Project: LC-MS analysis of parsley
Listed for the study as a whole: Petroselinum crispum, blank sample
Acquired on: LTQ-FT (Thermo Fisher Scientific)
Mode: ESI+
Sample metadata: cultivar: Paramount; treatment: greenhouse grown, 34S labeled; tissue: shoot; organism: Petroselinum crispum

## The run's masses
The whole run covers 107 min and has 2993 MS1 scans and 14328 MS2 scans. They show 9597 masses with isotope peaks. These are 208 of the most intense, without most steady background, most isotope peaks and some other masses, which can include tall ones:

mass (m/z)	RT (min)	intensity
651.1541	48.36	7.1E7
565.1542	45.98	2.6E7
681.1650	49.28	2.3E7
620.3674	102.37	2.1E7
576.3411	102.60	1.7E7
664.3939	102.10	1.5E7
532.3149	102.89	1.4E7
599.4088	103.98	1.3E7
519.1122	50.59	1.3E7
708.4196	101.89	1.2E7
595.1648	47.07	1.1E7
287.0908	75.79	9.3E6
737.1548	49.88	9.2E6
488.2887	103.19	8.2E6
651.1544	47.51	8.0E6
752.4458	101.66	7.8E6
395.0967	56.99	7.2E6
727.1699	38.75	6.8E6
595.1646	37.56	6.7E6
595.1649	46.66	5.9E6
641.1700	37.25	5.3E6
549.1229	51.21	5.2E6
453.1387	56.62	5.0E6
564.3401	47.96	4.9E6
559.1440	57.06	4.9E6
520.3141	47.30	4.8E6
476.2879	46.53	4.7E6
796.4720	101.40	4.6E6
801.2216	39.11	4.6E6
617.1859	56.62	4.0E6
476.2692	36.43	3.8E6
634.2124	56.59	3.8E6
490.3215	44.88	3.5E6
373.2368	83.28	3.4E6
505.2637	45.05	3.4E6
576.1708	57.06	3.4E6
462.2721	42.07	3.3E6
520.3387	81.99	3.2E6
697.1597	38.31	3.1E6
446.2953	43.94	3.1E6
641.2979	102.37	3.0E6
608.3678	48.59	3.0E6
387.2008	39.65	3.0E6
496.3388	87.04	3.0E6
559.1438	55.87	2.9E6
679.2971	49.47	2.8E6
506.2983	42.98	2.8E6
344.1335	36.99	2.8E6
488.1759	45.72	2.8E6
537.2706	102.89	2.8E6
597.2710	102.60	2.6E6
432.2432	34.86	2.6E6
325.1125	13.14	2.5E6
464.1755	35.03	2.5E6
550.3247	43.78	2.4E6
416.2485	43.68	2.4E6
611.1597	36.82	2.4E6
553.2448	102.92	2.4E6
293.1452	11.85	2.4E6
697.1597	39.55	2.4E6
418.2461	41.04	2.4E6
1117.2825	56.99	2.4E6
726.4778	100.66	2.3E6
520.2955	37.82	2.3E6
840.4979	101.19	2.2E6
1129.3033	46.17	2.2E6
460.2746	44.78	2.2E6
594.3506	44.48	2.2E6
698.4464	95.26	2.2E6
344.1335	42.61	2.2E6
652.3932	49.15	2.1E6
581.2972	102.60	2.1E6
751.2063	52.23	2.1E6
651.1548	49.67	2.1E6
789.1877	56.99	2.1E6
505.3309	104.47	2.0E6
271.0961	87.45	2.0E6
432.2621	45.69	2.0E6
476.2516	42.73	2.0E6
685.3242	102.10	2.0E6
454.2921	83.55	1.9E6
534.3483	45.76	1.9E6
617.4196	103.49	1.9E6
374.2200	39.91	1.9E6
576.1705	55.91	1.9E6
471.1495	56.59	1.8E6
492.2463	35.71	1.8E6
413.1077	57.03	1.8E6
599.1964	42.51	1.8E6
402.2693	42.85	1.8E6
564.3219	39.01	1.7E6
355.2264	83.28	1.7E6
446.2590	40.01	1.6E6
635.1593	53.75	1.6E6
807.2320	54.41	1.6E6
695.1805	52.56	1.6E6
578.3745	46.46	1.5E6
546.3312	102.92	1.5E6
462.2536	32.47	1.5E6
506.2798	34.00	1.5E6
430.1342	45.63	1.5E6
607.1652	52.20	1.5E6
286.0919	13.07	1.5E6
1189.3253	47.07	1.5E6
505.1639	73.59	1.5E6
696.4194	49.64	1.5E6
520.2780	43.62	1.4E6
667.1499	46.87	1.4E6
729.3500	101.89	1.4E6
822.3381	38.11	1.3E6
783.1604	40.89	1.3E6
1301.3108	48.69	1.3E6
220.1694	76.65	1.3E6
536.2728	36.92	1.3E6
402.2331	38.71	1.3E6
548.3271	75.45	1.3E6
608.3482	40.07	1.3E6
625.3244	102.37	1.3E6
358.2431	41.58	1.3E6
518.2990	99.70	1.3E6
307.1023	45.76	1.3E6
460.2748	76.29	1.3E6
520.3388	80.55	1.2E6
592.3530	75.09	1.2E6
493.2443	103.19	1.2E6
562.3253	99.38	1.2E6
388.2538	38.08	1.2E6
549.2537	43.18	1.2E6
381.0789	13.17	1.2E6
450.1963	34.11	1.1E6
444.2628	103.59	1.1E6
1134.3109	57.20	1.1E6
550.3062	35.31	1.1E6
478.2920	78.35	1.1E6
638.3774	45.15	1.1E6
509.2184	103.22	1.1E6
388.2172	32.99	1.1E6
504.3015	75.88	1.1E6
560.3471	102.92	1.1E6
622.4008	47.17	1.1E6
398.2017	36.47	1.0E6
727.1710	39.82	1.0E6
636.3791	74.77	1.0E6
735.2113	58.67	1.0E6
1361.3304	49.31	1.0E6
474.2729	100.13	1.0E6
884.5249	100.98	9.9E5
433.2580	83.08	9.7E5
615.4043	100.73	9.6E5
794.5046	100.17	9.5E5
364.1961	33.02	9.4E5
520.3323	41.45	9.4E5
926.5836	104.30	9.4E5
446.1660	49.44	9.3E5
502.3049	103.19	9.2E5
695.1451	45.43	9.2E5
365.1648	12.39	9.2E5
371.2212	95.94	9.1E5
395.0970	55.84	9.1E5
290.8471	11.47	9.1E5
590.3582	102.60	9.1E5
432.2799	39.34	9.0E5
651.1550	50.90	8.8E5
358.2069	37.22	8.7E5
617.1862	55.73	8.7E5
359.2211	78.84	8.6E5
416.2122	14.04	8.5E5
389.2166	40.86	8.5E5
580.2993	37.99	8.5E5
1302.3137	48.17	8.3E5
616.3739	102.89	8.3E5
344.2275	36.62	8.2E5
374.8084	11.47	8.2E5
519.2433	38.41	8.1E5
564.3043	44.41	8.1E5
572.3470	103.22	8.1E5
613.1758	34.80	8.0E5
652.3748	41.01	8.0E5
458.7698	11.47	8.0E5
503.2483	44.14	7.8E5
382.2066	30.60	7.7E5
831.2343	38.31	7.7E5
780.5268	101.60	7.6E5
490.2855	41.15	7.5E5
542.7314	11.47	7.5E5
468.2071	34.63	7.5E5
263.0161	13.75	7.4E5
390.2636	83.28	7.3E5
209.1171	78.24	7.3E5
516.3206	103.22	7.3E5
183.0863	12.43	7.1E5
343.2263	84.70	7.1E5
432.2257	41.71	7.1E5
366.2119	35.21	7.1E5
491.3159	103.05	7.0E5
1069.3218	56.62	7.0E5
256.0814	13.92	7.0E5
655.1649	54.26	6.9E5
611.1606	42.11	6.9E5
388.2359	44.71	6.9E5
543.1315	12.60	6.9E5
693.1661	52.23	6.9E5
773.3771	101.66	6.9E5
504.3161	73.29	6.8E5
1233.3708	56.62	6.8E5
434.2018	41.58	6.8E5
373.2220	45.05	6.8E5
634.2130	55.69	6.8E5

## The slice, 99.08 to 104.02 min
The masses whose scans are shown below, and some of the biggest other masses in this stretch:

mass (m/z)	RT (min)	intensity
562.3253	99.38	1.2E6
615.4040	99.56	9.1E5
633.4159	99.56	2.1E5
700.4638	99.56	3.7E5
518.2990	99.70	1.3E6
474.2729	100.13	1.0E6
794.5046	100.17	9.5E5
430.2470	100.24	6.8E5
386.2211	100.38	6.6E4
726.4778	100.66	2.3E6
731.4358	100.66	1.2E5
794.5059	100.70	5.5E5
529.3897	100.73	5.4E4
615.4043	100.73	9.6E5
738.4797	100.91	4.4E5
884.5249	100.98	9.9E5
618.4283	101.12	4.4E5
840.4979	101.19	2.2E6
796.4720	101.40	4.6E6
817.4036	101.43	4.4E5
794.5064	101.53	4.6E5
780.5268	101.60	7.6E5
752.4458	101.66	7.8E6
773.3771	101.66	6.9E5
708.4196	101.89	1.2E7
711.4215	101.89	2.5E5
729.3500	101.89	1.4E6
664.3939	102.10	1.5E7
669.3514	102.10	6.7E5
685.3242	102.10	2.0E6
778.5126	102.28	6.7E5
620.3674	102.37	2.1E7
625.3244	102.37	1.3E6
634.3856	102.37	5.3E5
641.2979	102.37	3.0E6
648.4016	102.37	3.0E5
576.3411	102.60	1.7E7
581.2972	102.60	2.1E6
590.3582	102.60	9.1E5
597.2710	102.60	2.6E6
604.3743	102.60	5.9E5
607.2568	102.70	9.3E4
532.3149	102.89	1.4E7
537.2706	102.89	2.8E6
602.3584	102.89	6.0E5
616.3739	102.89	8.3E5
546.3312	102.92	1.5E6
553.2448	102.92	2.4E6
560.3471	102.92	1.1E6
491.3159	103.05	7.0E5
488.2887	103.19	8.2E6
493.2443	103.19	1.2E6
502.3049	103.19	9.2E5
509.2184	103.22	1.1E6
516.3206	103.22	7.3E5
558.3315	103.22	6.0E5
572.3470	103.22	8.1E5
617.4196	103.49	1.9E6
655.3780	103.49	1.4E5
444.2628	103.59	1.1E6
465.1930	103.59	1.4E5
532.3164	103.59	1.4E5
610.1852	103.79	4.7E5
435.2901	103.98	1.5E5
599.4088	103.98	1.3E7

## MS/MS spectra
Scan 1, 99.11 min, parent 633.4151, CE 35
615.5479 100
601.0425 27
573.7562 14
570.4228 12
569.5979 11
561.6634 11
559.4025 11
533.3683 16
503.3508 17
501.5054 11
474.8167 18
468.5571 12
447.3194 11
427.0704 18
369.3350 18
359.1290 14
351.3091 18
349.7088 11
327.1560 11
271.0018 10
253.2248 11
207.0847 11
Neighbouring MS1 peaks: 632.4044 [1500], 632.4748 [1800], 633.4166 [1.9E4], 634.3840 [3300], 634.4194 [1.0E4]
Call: Tentative composition C40H57O6+. Much of the strong signal is not assigned to this ion.

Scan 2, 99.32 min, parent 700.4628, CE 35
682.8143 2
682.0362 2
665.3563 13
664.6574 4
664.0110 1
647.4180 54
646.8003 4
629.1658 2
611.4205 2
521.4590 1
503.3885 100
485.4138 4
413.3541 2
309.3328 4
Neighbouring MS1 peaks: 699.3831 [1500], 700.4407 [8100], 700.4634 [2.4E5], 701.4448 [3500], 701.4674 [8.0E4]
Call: Candidate ion formulas, none certain: C37H66NO11+ 0.45.

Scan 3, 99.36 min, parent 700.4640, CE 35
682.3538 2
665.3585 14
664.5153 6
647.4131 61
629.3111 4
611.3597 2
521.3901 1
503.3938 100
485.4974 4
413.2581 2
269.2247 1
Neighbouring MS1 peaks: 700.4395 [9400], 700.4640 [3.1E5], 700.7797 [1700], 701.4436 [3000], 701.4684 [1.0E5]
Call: Candidate ion formulas, none certain: C37H66NO11+ 0.24.

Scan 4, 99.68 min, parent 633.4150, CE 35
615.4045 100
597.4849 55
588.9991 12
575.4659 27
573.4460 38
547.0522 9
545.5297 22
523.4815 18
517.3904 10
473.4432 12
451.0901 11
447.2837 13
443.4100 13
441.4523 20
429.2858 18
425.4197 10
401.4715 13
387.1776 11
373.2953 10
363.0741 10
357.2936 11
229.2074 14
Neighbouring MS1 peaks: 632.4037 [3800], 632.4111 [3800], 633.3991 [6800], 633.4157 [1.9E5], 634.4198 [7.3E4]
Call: Tentative composition C40H57O6+. Much of the strong signal is not assigned to this ion.

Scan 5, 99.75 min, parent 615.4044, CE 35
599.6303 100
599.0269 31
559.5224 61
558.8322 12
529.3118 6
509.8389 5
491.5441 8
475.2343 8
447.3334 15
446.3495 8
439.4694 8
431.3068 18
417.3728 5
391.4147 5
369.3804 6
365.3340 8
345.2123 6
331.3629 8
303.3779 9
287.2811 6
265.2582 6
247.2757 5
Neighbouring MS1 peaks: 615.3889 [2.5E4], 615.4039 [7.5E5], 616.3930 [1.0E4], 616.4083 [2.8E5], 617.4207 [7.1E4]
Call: Tentative composition C40H55O5+. This ion alone may not settle the call. Much of the strong signal is not assigned to this ion.

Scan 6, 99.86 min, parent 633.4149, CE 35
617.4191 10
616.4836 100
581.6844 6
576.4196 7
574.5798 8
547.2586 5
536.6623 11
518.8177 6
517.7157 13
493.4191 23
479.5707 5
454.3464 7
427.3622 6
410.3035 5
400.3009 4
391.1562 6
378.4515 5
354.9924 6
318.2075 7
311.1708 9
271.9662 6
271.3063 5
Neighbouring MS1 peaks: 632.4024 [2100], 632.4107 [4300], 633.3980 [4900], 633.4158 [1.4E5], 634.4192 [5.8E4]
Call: Tentative composition C40H57O6+. A better scan would help confirm this. Much of the strong signal is not assigned to this ion.

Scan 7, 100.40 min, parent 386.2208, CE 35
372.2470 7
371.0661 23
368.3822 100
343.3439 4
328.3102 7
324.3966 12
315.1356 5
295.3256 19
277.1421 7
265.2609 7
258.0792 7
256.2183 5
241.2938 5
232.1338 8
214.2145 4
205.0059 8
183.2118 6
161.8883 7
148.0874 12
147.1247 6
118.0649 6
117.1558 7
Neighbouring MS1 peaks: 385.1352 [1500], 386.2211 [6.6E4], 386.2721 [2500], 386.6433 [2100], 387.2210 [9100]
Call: Unassigned.

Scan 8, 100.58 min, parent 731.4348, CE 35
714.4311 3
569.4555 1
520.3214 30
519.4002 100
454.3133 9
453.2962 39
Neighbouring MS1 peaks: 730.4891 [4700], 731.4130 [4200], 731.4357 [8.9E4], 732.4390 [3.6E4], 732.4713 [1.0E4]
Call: Candidate ion formulas, none certain: C35H64N4O10P+ 0.44.

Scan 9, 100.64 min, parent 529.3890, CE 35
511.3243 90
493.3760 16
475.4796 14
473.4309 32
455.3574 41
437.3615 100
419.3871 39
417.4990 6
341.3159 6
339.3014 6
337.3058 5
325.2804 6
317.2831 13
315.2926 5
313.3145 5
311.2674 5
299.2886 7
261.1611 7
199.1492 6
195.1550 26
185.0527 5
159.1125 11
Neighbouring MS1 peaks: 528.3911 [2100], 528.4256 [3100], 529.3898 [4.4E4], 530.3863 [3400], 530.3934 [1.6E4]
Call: Tentative composition C33H53O5+. Much of the strong signal is not assigned to this ion.

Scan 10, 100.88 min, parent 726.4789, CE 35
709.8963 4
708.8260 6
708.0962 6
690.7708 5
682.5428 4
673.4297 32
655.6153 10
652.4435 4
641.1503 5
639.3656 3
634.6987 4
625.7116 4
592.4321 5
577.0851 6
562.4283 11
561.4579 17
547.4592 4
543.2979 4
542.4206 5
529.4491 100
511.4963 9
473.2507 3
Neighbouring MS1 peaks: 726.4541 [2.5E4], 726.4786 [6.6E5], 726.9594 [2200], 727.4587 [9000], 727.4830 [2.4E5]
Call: Candidate ion formulas, none certain: C39H68NO11+ 0.48.

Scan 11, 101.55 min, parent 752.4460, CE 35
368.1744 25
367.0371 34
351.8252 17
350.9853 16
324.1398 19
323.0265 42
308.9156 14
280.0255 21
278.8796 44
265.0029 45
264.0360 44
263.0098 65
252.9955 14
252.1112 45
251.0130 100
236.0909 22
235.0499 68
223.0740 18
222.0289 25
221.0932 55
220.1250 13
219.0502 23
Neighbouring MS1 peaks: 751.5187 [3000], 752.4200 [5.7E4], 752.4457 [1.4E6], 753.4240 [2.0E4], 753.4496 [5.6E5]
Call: Candidate ion formulas, none certain: C38H68NNaO10P+ 0.63. If right, neutral C38H68NO10P, [M+Na]+. Under C38H68NNaO10P+: fragments: 324.1398 C23H18NO+, 236.0909 C12H14NO4+, 235.0499 C10H13NaO3P+, 222.0289 C8H10NNaO3P+, 219.0502 C8H11O7+.

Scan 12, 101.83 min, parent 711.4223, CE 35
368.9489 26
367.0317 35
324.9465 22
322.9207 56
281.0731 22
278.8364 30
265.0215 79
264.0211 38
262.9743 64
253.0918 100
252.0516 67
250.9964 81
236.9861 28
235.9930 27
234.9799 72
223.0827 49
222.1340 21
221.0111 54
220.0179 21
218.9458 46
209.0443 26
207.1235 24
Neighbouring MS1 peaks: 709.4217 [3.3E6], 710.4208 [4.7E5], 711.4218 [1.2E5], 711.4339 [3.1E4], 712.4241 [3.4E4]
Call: Candidate ion formulas, none certain: C32H65N4O9P2+ 0.08.

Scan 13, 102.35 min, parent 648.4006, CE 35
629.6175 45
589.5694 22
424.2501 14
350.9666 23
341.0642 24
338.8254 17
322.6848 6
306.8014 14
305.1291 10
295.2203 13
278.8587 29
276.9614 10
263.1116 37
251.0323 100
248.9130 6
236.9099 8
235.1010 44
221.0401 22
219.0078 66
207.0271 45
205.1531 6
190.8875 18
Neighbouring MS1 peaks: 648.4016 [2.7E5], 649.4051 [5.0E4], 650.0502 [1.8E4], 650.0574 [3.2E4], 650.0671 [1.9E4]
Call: No annotation.

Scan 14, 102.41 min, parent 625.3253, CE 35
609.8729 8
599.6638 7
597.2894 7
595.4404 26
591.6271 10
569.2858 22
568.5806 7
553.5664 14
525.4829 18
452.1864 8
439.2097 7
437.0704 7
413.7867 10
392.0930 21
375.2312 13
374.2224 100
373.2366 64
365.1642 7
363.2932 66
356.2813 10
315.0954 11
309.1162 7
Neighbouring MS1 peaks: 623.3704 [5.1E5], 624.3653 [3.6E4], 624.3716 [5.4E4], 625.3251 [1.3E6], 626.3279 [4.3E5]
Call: C31H42FN8O5+ fits the precursor's mass; [M+H]+ of C31H41FN8O5. Structure not assigned.
Peak formulas, by exact mass: 365.1642 = C18H18FN8+ | 392.0930 = C22H15FNO5+ | 452.1864 = C26H27FNO5+ | 569.2858 = C29H38FN6O5+

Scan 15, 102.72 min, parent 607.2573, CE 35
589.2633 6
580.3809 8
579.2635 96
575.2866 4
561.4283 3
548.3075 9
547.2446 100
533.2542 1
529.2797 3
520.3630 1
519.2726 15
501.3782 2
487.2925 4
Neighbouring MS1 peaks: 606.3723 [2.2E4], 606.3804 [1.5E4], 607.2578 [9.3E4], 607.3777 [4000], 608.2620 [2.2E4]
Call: Candidate ion formulas, none certain: C25H44N4O9PS+ 0.30. Neutral losses: CO to 579.2635.

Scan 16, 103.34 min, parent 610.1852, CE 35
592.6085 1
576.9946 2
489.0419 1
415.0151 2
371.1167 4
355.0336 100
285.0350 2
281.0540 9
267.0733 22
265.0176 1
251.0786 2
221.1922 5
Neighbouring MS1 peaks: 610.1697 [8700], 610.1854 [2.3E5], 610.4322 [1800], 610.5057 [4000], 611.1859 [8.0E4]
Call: Likely siloxane background ion. A better scan would help confirm this.

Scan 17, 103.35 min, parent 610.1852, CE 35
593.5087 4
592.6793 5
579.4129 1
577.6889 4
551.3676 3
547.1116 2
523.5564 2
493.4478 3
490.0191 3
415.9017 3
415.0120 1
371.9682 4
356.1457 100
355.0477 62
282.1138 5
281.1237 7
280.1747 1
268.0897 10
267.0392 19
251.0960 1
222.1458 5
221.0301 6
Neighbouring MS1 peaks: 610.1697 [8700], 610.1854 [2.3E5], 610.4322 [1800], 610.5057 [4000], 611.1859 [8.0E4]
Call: Likely siloxane background ion. A better scan would help confirm this.

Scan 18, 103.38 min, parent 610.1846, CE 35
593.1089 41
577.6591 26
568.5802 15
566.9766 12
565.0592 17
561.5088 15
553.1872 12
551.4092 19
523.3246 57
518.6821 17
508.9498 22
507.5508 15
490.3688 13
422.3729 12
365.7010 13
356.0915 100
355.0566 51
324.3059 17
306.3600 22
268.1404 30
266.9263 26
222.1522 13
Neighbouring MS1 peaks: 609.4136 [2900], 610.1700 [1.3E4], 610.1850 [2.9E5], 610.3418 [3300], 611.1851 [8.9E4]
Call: Likely siloxane background ion. A better scan would help confirm this.

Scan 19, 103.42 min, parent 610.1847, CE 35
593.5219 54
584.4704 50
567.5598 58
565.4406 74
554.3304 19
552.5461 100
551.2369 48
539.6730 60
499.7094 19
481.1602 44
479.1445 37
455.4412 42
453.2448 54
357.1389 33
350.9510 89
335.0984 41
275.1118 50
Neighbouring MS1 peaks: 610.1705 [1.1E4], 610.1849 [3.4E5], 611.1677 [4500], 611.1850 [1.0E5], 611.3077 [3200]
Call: Likely siloxane background ion. A better scan would help confirm this.

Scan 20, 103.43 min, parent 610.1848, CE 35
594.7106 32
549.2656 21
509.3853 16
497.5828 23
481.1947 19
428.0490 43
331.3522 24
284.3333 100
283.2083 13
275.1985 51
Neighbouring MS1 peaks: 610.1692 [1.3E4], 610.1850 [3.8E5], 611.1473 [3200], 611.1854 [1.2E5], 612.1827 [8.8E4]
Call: Likely siloxane background ion. A better scan would help confirm this.

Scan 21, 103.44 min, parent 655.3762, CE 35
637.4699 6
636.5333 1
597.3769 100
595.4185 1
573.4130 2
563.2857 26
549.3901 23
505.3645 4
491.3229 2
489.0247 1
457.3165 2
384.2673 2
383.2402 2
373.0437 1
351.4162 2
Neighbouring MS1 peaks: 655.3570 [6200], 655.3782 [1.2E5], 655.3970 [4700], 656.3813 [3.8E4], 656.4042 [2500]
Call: Formula C32H48FN10O2P ([M+H]+), rings plus double bonds: 14. No structure assigned.
Peak formulas, by exact mass: 563.2857 = C28H38N9O2P+•

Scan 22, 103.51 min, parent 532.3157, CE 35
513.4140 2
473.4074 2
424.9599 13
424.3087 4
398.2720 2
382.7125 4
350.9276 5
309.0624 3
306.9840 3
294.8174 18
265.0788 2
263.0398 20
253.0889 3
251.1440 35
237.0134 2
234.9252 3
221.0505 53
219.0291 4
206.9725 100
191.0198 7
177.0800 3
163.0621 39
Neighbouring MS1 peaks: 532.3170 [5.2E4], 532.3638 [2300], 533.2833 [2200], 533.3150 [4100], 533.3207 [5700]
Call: Candidate ion formulas, none certain: C23H52NO8P2+ 0.24.

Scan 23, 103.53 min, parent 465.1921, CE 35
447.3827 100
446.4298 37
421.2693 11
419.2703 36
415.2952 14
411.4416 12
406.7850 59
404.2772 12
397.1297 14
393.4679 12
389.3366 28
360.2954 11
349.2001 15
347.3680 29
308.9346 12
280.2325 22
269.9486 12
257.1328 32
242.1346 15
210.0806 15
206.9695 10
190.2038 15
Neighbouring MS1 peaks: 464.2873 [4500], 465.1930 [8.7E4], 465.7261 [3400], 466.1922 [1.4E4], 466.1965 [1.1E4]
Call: Neutral losses: C5H8 to 397.1297.

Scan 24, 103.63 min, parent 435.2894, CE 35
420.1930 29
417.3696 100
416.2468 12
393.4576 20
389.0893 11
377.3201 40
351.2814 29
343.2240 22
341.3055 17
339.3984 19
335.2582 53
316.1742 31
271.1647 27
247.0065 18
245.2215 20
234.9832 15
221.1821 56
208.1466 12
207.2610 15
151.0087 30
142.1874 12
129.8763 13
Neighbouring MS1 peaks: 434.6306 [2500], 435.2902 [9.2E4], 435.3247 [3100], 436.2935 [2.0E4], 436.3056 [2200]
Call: Tentative composition C29H39O3+. A better scan would help confirm this. Much of the strong signal is not assigned to this ion.

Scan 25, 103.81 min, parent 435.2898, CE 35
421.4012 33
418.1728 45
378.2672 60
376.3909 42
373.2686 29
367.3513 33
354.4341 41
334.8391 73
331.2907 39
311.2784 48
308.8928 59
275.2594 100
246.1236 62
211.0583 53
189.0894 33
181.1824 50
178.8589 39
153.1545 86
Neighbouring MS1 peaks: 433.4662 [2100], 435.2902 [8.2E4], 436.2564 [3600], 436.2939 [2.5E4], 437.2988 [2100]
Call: Tentative composition C29H39O3+. A better scan would help confirm this. Much of the strong signal is not assigned to this ion.

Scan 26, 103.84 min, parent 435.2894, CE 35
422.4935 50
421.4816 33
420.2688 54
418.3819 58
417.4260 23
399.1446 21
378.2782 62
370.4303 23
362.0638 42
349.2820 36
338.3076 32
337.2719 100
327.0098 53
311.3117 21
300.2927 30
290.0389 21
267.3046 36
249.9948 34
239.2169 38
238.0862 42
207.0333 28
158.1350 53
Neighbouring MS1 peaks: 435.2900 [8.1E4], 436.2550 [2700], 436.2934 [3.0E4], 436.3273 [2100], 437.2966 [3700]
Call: Tentative composition C29H39O3+. A better scan would help confirm this. Much of the strong signal is not assigned to this ion.

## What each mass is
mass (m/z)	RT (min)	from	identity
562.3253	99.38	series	probably an ethoxylated polymer, in a series with steps of C2H4O
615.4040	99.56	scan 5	tentatively C40H55O5+ (the spectrum may be mixed)
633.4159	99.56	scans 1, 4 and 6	tentatively C40H57O6+ (the spectrum may be mixed)
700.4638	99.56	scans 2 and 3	unlabelled
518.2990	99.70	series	probably an ethoxylated polymer, in a series with steps of C2H4O
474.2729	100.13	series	probably an ethoxylated polymer, in a series with steps of C2H4O
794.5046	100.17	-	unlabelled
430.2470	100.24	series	probably an ethoxylated polymer, in a series with steps of C2H4O
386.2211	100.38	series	probably an ethoxylated polymer, in a series with steps of C2H4O
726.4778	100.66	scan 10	unlabelled
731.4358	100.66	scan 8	unlabelled
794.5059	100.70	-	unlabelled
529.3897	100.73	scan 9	tentatively C33H53O5+ (the spectrum may be mixed)
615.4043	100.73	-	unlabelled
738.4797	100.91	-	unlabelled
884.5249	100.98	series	probably an ethoxylated polymer, in a series with steps of C2H4O
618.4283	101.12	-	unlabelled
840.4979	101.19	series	probably an ethoxylated polymer, in a series with steps of C2H4O
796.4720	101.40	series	probably an ethoxylated polymer, in a series with steps of C2H4O
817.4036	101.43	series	probably an ethoxylated polymer, in a series with steps of C2H4O
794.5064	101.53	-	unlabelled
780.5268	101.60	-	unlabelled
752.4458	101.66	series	probably an ethoxylated polymer, in a series with steps of C2H4O
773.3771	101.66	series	probably an ethoxylated polymer, in a series with steps of C2H4O
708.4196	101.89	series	probably an ethoxylated polymer, in a series with steps of C2H4O
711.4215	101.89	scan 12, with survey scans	probably an isotope peak of 708.4196
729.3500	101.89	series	probably an ethoxylated polymer, in a series with steps of C2H4O
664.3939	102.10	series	probably an ethoxylated polymer, in a series with steps of C2H4O
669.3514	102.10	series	probably an ethoxylated polymer, in a series with steps of C2H4O
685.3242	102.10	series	probably an ethoxylated polymer, in a series with steps of C2H4O
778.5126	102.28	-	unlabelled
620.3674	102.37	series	probably an ethoxylated polymer, in a series with steps of C2H4O
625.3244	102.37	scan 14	probably C31H41FN8O5 [M+H]+
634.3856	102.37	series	probably an ethoxylated polymer, in a series with steps of C2H4O
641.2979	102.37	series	probably an ethoxylated polymer, in a series with steps of C2H4O
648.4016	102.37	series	probably an ethoxylated polymer, in a series with steps of C2H4O
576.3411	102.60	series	probably an ethoxylated polymer, in a series with steps of C2H4O
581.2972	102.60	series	probably an ethoxylated polymer, in a series with steps of C2H4O
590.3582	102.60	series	probably an ethoxylated polymer, in a series with steps of C2H4O
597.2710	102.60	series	probably an ethoxylated polymer, in a series with steps of C2H4O
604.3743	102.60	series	probably an ethoxylated polymer, in a series with steps of C2H4O
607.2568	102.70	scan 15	unlabelled
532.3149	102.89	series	probably an ethoxylated polymer, in a series with steps of C2H4O
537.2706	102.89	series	probably an ethoxylated polymer, in a series with steps of C2H4O
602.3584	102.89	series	probably an ethoxylated polymer, in a series with steps of C2H4O
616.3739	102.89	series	probably an ethoxylated polymer, in a series with steps of C2H4O
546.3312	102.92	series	probably an ethoxylated polymer, in a series with steps of C2H4O
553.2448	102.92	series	probably an ethoxylated polymer, in a series with steps of C2H4O
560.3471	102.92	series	probably an ethoxylated polymer, in a series with steps of C2H4O
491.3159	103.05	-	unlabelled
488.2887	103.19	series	probably an ethoxylated polymer, in a series with steps of C2H4O
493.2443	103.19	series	probably an ethoxylated polymer, in a series with steps of C2H4O
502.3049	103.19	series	probably an ethoxylated polymer, in a series with steps of C2H4O
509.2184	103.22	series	probably an ethoxylated polymer, in a series with steps of C2H4O
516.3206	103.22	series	probably an ethoxylated polymer, in a series with steps of C2H4O
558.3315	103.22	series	probably an ethoxylated polymer, in a series with steps of C2H4O
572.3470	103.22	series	probably an ethoxylated polymer, in a series with steps of C2H4O
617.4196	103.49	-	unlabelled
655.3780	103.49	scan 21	probably C32H48FN10O2P [M+H]+
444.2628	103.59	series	probably an ethoxylated polymer, in a series with steps of C2H4O
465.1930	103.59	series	probably an ethoxylated polymer, in a series with steps of C2H4O
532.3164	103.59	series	probably an ethoxylated polymer, in a series with steps of C2H4O
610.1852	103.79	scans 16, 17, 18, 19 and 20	probably a siloxane background ion
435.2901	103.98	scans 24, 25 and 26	tentatively C29H39O3+ (the spectrum may be mixed)
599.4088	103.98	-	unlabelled